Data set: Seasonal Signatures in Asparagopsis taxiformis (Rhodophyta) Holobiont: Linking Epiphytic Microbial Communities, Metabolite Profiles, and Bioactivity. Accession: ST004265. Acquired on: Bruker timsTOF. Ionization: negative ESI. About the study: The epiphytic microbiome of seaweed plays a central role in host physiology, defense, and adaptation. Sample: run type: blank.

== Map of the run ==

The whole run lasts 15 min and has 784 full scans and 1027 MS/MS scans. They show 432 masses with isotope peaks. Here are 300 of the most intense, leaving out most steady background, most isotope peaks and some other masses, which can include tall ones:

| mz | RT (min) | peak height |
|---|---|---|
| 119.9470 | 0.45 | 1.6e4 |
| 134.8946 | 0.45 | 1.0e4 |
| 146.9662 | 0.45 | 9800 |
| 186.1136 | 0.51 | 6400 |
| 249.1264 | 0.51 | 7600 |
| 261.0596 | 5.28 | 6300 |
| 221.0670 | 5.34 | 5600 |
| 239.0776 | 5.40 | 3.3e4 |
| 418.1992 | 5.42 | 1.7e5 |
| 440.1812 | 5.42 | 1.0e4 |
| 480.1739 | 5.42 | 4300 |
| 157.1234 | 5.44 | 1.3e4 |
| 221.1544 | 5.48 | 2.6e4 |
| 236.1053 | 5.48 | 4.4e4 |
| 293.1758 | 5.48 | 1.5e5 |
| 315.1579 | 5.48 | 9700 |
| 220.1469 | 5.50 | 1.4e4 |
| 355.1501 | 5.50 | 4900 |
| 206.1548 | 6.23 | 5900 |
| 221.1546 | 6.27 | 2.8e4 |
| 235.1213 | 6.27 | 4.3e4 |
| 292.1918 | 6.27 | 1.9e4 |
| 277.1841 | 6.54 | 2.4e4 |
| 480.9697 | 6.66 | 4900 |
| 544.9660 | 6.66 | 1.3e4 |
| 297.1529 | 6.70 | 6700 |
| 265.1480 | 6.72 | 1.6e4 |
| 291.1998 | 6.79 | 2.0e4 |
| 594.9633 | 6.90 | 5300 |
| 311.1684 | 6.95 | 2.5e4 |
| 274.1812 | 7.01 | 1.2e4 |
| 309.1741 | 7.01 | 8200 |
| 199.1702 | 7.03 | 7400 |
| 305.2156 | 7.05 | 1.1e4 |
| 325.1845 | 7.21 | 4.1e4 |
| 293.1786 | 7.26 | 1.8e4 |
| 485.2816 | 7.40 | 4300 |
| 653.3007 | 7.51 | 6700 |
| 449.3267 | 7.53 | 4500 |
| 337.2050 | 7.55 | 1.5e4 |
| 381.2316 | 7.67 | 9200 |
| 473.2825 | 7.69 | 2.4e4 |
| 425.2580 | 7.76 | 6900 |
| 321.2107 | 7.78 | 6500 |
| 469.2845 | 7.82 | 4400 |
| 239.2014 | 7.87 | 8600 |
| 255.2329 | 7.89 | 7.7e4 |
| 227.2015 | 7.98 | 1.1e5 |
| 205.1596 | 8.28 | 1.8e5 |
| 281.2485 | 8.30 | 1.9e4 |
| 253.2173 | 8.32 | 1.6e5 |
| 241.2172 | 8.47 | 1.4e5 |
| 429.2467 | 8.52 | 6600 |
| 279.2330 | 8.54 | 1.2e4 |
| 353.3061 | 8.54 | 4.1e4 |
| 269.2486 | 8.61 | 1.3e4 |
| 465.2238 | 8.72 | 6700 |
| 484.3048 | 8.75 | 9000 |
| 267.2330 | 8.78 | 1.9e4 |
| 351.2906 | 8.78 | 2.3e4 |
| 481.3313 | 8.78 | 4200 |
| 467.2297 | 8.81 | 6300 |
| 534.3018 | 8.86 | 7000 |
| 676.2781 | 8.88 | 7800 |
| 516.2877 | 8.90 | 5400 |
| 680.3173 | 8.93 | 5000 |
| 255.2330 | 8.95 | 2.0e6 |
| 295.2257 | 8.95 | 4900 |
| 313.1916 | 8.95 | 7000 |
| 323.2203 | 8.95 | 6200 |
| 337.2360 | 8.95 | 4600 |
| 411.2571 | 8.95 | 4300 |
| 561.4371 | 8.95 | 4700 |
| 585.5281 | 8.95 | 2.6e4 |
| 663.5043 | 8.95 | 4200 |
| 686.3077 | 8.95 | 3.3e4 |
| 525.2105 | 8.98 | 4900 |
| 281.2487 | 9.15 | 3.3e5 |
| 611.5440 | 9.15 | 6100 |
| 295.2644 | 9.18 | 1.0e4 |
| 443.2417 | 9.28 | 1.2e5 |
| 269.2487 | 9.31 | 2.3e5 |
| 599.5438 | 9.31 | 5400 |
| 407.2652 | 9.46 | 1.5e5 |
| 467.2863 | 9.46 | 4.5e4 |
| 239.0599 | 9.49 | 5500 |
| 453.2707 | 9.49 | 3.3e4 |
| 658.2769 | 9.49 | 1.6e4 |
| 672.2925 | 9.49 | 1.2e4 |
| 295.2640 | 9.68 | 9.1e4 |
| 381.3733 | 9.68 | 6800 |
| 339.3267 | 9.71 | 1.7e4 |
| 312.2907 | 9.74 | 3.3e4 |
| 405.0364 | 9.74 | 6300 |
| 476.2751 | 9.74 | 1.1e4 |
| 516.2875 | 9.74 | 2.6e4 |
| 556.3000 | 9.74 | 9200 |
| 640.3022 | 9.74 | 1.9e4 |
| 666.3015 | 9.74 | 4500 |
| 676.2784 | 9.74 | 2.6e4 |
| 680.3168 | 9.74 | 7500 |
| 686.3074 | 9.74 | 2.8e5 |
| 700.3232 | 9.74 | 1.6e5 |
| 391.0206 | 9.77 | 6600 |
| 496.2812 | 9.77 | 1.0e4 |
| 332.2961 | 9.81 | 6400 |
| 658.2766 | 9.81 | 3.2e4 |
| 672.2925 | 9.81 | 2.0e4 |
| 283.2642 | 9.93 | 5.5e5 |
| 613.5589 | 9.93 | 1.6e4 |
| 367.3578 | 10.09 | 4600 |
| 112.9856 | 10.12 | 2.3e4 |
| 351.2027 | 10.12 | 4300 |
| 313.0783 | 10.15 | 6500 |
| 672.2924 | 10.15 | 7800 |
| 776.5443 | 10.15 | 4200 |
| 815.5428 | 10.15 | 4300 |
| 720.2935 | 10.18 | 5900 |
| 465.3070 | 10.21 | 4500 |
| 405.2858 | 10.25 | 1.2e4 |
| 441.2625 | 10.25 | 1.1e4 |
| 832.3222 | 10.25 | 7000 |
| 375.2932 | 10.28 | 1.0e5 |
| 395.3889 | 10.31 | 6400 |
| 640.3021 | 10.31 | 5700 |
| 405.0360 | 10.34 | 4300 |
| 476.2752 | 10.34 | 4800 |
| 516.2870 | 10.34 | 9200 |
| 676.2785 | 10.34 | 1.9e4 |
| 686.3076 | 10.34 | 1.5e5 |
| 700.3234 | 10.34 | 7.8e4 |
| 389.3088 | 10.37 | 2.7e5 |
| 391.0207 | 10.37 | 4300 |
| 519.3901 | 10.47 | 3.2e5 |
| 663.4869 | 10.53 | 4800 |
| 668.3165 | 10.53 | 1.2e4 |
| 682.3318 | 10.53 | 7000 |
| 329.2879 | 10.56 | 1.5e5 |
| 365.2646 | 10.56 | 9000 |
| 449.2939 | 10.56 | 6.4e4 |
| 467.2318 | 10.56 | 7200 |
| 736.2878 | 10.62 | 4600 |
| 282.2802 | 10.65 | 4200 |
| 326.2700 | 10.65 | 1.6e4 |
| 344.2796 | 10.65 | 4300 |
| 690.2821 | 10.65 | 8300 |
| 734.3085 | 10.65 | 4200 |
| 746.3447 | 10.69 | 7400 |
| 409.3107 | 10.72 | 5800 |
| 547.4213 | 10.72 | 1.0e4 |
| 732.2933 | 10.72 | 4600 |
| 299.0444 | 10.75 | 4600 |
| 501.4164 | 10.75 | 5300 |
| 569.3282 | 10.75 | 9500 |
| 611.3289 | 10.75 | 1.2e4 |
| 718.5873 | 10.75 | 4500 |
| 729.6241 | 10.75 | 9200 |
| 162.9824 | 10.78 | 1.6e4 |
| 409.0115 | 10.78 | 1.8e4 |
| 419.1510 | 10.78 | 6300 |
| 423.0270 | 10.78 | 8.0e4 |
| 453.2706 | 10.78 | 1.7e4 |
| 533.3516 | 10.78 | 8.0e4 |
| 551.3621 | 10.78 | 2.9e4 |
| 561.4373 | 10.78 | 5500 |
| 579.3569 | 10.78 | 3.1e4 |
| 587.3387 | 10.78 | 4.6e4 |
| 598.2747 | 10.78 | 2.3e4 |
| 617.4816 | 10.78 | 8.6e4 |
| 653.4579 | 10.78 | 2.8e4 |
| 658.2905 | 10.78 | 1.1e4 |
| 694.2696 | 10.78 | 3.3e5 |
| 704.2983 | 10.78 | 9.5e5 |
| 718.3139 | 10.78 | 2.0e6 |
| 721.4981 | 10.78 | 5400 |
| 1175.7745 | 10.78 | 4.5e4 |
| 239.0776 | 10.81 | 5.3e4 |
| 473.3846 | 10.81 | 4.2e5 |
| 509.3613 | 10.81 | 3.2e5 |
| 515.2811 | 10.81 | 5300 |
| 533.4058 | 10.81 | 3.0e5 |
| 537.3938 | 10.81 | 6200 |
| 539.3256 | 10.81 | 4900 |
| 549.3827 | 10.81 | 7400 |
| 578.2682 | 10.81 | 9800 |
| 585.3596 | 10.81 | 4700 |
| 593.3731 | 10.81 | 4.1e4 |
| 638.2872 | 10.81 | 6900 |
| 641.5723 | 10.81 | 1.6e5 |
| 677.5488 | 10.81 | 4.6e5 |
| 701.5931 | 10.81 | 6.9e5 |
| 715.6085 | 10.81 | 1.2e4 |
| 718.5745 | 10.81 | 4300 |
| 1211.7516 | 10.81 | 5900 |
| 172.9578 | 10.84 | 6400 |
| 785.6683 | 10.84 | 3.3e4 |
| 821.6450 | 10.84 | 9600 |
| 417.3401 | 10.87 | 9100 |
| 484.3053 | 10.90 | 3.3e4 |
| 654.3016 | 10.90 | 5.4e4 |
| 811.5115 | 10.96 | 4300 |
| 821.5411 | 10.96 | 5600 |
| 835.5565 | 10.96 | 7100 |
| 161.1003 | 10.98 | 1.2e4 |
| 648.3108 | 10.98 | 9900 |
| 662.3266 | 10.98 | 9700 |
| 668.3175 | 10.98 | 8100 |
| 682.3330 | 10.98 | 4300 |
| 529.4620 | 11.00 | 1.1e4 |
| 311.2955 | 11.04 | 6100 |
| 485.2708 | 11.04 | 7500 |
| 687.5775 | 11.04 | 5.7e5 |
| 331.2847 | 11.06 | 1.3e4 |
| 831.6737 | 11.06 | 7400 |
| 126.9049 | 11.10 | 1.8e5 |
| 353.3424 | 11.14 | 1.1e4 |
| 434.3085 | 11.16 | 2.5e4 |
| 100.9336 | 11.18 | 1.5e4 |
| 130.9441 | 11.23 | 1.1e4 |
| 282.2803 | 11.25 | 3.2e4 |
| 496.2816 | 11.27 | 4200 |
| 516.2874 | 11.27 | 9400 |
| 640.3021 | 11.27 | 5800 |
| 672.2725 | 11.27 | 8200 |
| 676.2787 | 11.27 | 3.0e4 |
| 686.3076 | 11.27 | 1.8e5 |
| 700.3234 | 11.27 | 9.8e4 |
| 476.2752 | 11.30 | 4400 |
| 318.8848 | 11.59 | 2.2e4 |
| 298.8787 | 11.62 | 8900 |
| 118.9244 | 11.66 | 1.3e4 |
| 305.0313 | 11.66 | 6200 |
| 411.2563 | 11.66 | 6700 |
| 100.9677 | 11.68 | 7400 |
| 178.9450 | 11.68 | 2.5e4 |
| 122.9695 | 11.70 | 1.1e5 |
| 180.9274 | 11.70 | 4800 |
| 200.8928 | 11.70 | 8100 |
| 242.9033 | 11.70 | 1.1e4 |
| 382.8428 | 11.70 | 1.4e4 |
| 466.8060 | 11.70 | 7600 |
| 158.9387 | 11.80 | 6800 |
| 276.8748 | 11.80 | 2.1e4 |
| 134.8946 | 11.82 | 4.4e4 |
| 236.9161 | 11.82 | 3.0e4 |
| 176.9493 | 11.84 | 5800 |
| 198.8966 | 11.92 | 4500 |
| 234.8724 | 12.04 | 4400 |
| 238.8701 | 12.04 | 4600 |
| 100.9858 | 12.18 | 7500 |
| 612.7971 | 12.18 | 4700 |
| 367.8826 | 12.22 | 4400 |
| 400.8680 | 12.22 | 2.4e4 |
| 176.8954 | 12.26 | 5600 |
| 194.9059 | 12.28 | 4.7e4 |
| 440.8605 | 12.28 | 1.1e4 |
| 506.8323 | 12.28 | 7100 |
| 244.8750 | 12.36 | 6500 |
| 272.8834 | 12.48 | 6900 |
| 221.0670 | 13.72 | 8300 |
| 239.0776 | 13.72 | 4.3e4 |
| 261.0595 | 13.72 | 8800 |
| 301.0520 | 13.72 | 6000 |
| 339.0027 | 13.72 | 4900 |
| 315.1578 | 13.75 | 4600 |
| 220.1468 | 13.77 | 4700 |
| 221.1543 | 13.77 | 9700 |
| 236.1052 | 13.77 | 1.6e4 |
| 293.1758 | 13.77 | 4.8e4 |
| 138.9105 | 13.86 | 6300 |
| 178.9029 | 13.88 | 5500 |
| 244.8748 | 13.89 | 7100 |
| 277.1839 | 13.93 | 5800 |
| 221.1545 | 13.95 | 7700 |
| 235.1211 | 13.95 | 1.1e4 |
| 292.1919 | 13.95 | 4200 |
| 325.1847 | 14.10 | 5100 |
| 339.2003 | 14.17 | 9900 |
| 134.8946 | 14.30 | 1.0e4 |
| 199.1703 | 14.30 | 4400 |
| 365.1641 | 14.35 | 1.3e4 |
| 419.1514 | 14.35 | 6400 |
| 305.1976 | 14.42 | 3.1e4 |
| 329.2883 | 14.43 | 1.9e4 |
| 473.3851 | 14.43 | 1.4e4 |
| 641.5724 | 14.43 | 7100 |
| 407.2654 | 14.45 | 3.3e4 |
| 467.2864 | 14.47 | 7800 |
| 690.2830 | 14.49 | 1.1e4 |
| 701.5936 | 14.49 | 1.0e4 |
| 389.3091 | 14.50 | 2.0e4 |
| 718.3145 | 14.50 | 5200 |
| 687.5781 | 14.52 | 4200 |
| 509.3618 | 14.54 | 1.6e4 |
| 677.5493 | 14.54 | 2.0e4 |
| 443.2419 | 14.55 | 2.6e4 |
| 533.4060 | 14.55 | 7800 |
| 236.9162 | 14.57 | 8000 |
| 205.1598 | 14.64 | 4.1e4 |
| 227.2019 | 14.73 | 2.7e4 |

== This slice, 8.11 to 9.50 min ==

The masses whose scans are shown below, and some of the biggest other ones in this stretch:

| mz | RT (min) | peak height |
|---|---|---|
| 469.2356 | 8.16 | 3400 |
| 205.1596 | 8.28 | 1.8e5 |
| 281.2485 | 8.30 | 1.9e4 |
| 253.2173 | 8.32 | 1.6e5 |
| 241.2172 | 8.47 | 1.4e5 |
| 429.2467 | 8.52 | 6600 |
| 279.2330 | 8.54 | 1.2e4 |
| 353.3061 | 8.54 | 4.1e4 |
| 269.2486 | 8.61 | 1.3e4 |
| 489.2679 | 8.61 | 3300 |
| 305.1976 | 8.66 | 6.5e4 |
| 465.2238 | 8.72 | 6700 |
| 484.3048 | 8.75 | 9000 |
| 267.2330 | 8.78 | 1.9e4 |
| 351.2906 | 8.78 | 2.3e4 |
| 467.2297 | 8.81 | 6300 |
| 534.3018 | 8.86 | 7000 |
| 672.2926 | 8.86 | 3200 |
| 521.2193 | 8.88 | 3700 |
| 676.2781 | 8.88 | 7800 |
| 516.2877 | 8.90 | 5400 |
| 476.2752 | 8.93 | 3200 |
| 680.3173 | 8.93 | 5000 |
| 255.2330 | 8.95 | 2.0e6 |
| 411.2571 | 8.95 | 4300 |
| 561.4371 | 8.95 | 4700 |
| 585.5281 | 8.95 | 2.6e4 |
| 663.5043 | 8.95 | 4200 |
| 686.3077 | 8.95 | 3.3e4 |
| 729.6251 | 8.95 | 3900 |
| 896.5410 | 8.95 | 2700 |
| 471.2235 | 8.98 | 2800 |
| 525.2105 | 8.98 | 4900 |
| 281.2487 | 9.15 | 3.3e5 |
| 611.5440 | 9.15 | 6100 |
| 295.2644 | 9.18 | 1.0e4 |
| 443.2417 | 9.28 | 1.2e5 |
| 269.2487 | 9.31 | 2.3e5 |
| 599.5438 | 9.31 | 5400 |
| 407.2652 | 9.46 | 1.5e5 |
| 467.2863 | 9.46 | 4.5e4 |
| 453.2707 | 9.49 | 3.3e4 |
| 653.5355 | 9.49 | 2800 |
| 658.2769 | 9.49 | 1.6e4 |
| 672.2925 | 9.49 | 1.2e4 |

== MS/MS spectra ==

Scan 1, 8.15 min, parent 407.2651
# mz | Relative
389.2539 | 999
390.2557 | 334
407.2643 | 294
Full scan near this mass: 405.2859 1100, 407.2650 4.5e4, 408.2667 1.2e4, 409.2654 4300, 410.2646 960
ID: Best ion formula, uncertain: C20H39O8-. Possibly formed in the source.
Peaks:
- 389.2539: C20H37O7- (H2O lost)
- 407.2643: precursor

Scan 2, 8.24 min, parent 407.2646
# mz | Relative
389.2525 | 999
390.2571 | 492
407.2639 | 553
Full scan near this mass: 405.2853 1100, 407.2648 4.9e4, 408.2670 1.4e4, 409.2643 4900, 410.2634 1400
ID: Best ion formula, uncertain: C20H39O8-. This scan alone may not settle the call.

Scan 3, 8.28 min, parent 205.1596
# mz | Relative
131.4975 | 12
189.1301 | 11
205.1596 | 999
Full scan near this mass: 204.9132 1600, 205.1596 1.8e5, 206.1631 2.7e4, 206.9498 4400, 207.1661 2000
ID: The ion is C14H21O-. This scan alone may not settle the call.

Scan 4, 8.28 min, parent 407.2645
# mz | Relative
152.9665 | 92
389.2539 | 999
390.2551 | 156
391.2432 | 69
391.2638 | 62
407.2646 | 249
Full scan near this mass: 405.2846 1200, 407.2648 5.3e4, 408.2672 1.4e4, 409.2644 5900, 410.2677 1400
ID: Best ion formula, uncertain: C20H39O8-. This scan alone may not settle the call.
Peaks:
- 389.2539: C20H37O7- (H2O lost)
- 407.2646: precursor

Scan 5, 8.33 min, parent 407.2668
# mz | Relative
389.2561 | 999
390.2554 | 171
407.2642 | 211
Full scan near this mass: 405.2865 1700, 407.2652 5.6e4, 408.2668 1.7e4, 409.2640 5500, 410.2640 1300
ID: Best ion formula, uncertain: C20H39O8-. This scan alone may not settle the call.
Peaks:
- 389.2561: C20H37O7- (H2O lost)
- 407.2642: precursor

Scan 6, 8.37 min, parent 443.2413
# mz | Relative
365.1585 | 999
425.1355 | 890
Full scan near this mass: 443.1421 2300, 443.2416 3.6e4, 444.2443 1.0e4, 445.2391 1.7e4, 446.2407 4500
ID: Best ion formula, uncertain: C20H40ClO8-. Another ion of the same compound would help confirm this. Some main peaks are unassigned, so the spectrum may be mixed.

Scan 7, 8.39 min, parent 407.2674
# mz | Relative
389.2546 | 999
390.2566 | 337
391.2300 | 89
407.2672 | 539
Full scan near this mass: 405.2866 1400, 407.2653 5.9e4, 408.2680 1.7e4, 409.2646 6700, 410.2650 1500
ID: Best ion formula, uncertain: C20H39O8-. This scan alone may not settle the call.
Peaks:
- 389.2546: C20H37O7- (H2O lost)
- 407.2672: precursor

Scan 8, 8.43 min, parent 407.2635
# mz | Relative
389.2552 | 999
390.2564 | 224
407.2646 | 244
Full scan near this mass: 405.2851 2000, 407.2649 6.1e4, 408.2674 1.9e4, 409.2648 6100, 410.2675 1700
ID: Best ion formula, uncertain: C20H39O8-. This scan alone may not settle the call.
Peaks:
- 389.2552: C20H37O7- (H2O lost)
- 407.2646: precursor

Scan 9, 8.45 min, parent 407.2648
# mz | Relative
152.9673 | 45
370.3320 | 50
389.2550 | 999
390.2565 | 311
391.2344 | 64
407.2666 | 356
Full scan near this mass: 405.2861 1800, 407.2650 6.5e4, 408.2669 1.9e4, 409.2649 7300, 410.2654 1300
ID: Best ion formula, uncertain: C20H39O8-. This scan alone may not settle the call.
Peaks:
- 389.2550: C20H37O7- (H2O lost)
- 391.2344: C19H35O8- (CH4 lost)
- 407.2666: precursor

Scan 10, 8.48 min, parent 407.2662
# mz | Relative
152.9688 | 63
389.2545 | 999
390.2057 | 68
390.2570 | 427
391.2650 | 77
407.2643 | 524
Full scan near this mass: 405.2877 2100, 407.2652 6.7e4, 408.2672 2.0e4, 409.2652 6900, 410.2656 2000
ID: Best ion formula, uncertain: C20H39O8-. This scan alone may not settle the call.
Peaks:
- 389.2545: C20H37O7- (H2O lost)
- 407.2643: precursor

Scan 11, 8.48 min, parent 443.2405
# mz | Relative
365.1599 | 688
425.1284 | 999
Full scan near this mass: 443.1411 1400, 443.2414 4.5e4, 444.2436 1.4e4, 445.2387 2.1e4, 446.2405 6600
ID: Best ion formula, uncertain: C24H40ClO3S-. Another ion of the same compound would help confirm this. Some main peaks are unassigned, so the spectrum may be mixed.

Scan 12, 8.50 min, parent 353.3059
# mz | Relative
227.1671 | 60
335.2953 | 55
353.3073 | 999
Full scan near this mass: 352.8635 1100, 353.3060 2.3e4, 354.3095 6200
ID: The ion is C22H41O3-. This scan alone may not settle the call.

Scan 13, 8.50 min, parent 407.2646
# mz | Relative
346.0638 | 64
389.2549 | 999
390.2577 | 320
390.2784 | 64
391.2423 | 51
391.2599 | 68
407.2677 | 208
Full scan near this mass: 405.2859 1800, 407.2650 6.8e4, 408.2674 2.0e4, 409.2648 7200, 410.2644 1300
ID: Best ion formula, uncertain: C24H39O3S-. This scan alone may not settle the call.

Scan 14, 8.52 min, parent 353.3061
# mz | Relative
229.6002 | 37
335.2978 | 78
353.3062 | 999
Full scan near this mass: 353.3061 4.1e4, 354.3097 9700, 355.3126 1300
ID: The ion is C22H41O3-. This scan alone may not settle the call.

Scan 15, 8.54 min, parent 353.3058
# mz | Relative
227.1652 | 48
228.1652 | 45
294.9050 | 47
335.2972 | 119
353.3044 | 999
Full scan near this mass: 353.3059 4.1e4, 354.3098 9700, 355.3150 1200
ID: The ion is C22H41O3-.

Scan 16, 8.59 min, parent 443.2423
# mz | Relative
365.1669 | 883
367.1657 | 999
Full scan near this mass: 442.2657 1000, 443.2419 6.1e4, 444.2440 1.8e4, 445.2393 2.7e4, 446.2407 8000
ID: The ion is C26H35O6-. This scan alone may not settle the call. Some main peaks are unassigned, so the spectrum may be mixed.

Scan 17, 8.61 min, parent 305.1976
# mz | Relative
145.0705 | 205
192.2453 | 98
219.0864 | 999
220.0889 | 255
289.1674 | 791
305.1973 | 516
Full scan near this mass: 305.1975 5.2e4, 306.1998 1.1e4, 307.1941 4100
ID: Best ion formula, uncertain: C15H29O6-. This scan alone may not settle the call.

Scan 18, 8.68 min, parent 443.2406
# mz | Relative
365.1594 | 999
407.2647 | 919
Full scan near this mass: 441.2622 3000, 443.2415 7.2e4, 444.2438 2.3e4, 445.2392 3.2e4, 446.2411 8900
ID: Best ion formula, uncertain: C20H40ClO8-. Another ion of the same compound would help confirm this. Some main peaks are unassigned, so the spectrum may be mixed.

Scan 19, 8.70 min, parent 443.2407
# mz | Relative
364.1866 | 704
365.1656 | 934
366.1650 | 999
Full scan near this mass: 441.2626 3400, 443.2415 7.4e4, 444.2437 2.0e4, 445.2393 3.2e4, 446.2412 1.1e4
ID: Best ion formula, uncertain: C20H40ClO8-. Another ion of the same compound would help confirm this. Some main peaks are unassigned, so the spectrum may be mixed.

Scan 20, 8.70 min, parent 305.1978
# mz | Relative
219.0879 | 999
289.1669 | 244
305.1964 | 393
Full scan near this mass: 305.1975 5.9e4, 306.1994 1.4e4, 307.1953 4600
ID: Best ion formula, uncertain: C15H29O6-. This scan alone may not settle the call.
Peaks:
- 219.0879: C9H15O6- (C6H14 lost)
- 289.1669: C14H25O6- (CH4 lost)
- 305.1964: precursor

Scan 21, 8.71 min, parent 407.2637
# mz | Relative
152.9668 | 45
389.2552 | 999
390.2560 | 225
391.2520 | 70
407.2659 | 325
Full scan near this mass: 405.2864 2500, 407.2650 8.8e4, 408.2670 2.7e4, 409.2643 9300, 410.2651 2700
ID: Best ion formula, uncertain: C20H39O8-. This scan alone may not settle the call.
Peaks:
- 389.2552: C20H37O7- (H2O lost)
- 407.2659: precursor

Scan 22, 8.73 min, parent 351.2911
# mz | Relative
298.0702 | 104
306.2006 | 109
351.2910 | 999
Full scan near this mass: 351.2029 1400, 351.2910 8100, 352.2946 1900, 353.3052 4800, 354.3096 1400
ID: Best ion formula, uncertain: C22H39O3-. This scan alone may not settle the call.

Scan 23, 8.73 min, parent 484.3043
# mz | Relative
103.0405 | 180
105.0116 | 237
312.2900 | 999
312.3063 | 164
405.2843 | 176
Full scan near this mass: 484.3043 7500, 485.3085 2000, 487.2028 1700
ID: Ranked ion formulas (unconfirmed): C22H47NO8P- 0.64. Assuming C22H47NO8P-: fragment formulas: 312.2900 C19H38NO2-, 103.0405 C4H7O3-. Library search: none.

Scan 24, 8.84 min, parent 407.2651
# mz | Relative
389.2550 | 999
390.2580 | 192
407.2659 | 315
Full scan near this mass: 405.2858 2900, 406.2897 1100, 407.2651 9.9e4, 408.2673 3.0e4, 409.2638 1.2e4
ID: Best ion formula, uncertain: C20H39O8-. This scan alone may not settle the call.
Peaks:
- 389.2550: C20H37O7- (H2O lost)
- 407.2659: precursor

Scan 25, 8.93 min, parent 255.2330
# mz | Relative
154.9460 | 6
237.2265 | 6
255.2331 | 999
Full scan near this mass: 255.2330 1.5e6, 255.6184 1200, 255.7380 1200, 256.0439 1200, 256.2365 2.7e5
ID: The ion is C16H31O2-. This scan alone may not settle the call.

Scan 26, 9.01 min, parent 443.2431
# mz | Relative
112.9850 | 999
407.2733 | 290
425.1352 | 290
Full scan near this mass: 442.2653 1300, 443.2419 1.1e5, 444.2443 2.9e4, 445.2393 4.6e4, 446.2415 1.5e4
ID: Best ion formula, uncertain: C20H40ClO8-. Another ion of the same compound would help confirm this. Some main peaks are unassigned, so the spectrum may be mixed.

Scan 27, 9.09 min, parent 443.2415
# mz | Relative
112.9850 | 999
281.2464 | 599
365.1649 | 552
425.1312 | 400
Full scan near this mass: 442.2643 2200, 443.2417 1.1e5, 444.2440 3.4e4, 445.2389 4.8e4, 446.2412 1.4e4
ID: Best ion formula, uncertain: C20H40ClO8-. Another ion of the same compound would help confirm this. Some main peaks are unassigned, so the spectrum may be mixed.

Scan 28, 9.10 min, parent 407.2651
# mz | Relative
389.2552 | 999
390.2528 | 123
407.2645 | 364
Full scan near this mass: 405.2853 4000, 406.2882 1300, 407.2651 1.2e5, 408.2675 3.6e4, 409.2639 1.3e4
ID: The ion is C20H39O8-. This scan alone may not settle the call.
Peaks:
- 389.2552: C20H37O7- (H2O lost)
- 407.2645: precursor

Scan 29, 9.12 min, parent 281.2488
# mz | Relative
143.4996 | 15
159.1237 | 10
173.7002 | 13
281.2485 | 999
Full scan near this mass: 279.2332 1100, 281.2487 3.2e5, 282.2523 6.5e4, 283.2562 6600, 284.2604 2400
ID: The ion is C18H33O2-. This scan alone may not settle the call.

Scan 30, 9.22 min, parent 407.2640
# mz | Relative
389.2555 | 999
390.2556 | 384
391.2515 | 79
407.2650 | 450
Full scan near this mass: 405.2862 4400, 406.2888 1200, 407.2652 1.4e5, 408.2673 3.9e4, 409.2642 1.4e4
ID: The ion is C20H39O8-. This scan alone may not settle the call.
Peaks:
- 389.2555: C20H37O7- (H2O lost)
- 407.2650: precursor

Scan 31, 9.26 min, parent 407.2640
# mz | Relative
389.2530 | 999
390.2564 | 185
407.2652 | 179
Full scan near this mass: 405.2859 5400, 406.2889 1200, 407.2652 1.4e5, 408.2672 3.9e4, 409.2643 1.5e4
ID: Best ion formula, uncertain: C24H39O3S-. This scan alone may not settle the call.
Peaks:
- 389.2530: C24H37O2S- (H2O lost)
- 407.2652: precursor

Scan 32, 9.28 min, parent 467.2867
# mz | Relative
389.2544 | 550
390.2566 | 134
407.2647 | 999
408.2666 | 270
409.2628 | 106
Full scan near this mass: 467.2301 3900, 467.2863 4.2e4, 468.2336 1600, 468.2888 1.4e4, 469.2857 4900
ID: Best ion formula, uncertain: C22H43O10-. Another ion of the same compound would help confirm this.
Peaks:
- 389.2544: C20H37O7- (C2H6O3 lost)
- 407.2647: C20H39O8- (C2H4O2 lost)

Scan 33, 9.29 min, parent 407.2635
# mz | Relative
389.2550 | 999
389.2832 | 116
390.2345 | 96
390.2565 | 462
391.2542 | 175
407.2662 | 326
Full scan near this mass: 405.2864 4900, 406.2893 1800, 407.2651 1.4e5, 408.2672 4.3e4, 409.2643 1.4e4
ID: Appears at about the same time as scan 32, and the two masses fit one molecule, C20H40O8, as [M+CH3COO]- there and [M-H]- here. Going by this scan only: Best ion formula, uncertain: C24H39O3S-. This scan alone may not settle the call.

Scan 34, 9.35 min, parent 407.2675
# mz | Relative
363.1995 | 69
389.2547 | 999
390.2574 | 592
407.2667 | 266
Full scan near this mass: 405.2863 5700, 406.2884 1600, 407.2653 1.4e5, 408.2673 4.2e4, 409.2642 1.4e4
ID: Elutes with scan 32, and together they fit one molecule, C20H40O8, as [M+CH3COO]- there and [M-H]- here. That would make the ion C20H39O8-.
Peaks:
- 389.2547: C20H37O7- (H2O lost)
- 407.2667: precursor

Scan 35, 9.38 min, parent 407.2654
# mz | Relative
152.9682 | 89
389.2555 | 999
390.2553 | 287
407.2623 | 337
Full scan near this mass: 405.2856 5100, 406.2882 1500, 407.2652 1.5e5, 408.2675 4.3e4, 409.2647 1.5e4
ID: Appears at about the same time as scan 32, and the two masses fit one molecule, C20H40O8, as [M+CH3COO]- there and [M-H]- here. So this ion is probably C20H39O8-.
Peaks:
- 389.2555: C20H37O7- (H2O lost)
- 407.2623: precursor

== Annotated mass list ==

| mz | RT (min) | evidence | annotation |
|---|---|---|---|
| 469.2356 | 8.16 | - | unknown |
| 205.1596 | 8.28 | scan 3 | probably C14H21O- |
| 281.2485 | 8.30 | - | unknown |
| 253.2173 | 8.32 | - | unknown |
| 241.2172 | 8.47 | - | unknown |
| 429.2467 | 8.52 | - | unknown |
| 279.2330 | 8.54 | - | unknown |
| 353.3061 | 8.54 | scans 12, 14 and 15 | probably C22H41O3- |
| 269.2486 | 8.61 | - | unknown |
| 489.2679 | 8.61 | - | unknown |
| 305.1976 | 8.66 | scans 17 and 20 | tentatively C15H29O6- |
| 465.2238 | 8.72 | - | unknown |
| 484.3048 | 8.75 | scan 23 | unknown |
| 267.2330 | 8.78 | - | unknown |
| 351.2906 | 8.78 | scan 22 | tentatively C22H39O3- |
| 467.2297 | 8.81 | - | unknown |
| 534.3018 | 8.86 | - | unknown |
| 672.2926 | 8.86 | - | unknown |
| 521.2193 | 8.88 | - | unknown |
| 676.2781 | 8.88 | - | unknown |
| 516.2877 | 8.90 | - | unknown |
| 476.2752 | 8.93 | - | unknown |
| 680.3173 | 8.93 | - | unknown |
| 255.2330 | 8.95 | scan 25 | probably C16H31O2- |
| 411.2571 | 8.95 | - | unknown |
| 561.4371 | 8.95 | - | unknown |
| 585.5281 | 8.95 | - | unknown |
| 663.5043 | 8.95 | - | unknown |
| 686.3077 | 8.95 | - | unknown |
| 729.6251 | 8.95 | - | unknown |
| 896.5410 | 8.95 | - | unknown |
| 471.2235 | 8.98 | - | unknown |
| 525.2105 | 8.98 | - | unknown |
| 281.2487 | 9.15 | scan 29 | probably C18H33O2- |
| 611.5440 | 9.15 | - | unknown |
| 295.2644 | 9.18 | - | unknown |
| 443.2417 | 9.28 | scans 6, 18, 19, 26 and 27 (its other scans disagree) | tentatively C20H40ClO8- (the spectrum may be mixed) |
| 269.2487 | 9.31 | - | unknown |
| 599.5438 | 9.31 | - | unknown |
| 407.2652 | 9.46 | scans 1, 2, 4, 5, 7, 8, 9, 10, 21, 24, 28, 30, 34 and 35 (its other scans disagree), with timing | probably [M-H]- of the molecule that gives 467.2863 (tentatively C20H40O8) |
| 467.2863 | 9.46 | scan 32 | tentatively C22H43O10-, which with 407.2652 and 453.2707 fits [M+CH3COO]- of C20H40O8 |
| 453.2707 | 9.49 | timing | probably [M+HCOO]- of the molecule that gives 467.2863 (tentatively C20H40O8) |
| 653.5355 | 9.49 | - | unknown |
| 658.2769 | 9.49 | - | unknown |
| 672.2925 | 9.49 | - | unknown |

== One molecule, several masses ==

- At 9.46 min, 3 masses probably come from one molecule, C20H40O8: 467.2863 [M+CH3COO]-, 407.2652 [M-H]- and 453.2707 [M+HCOO]-.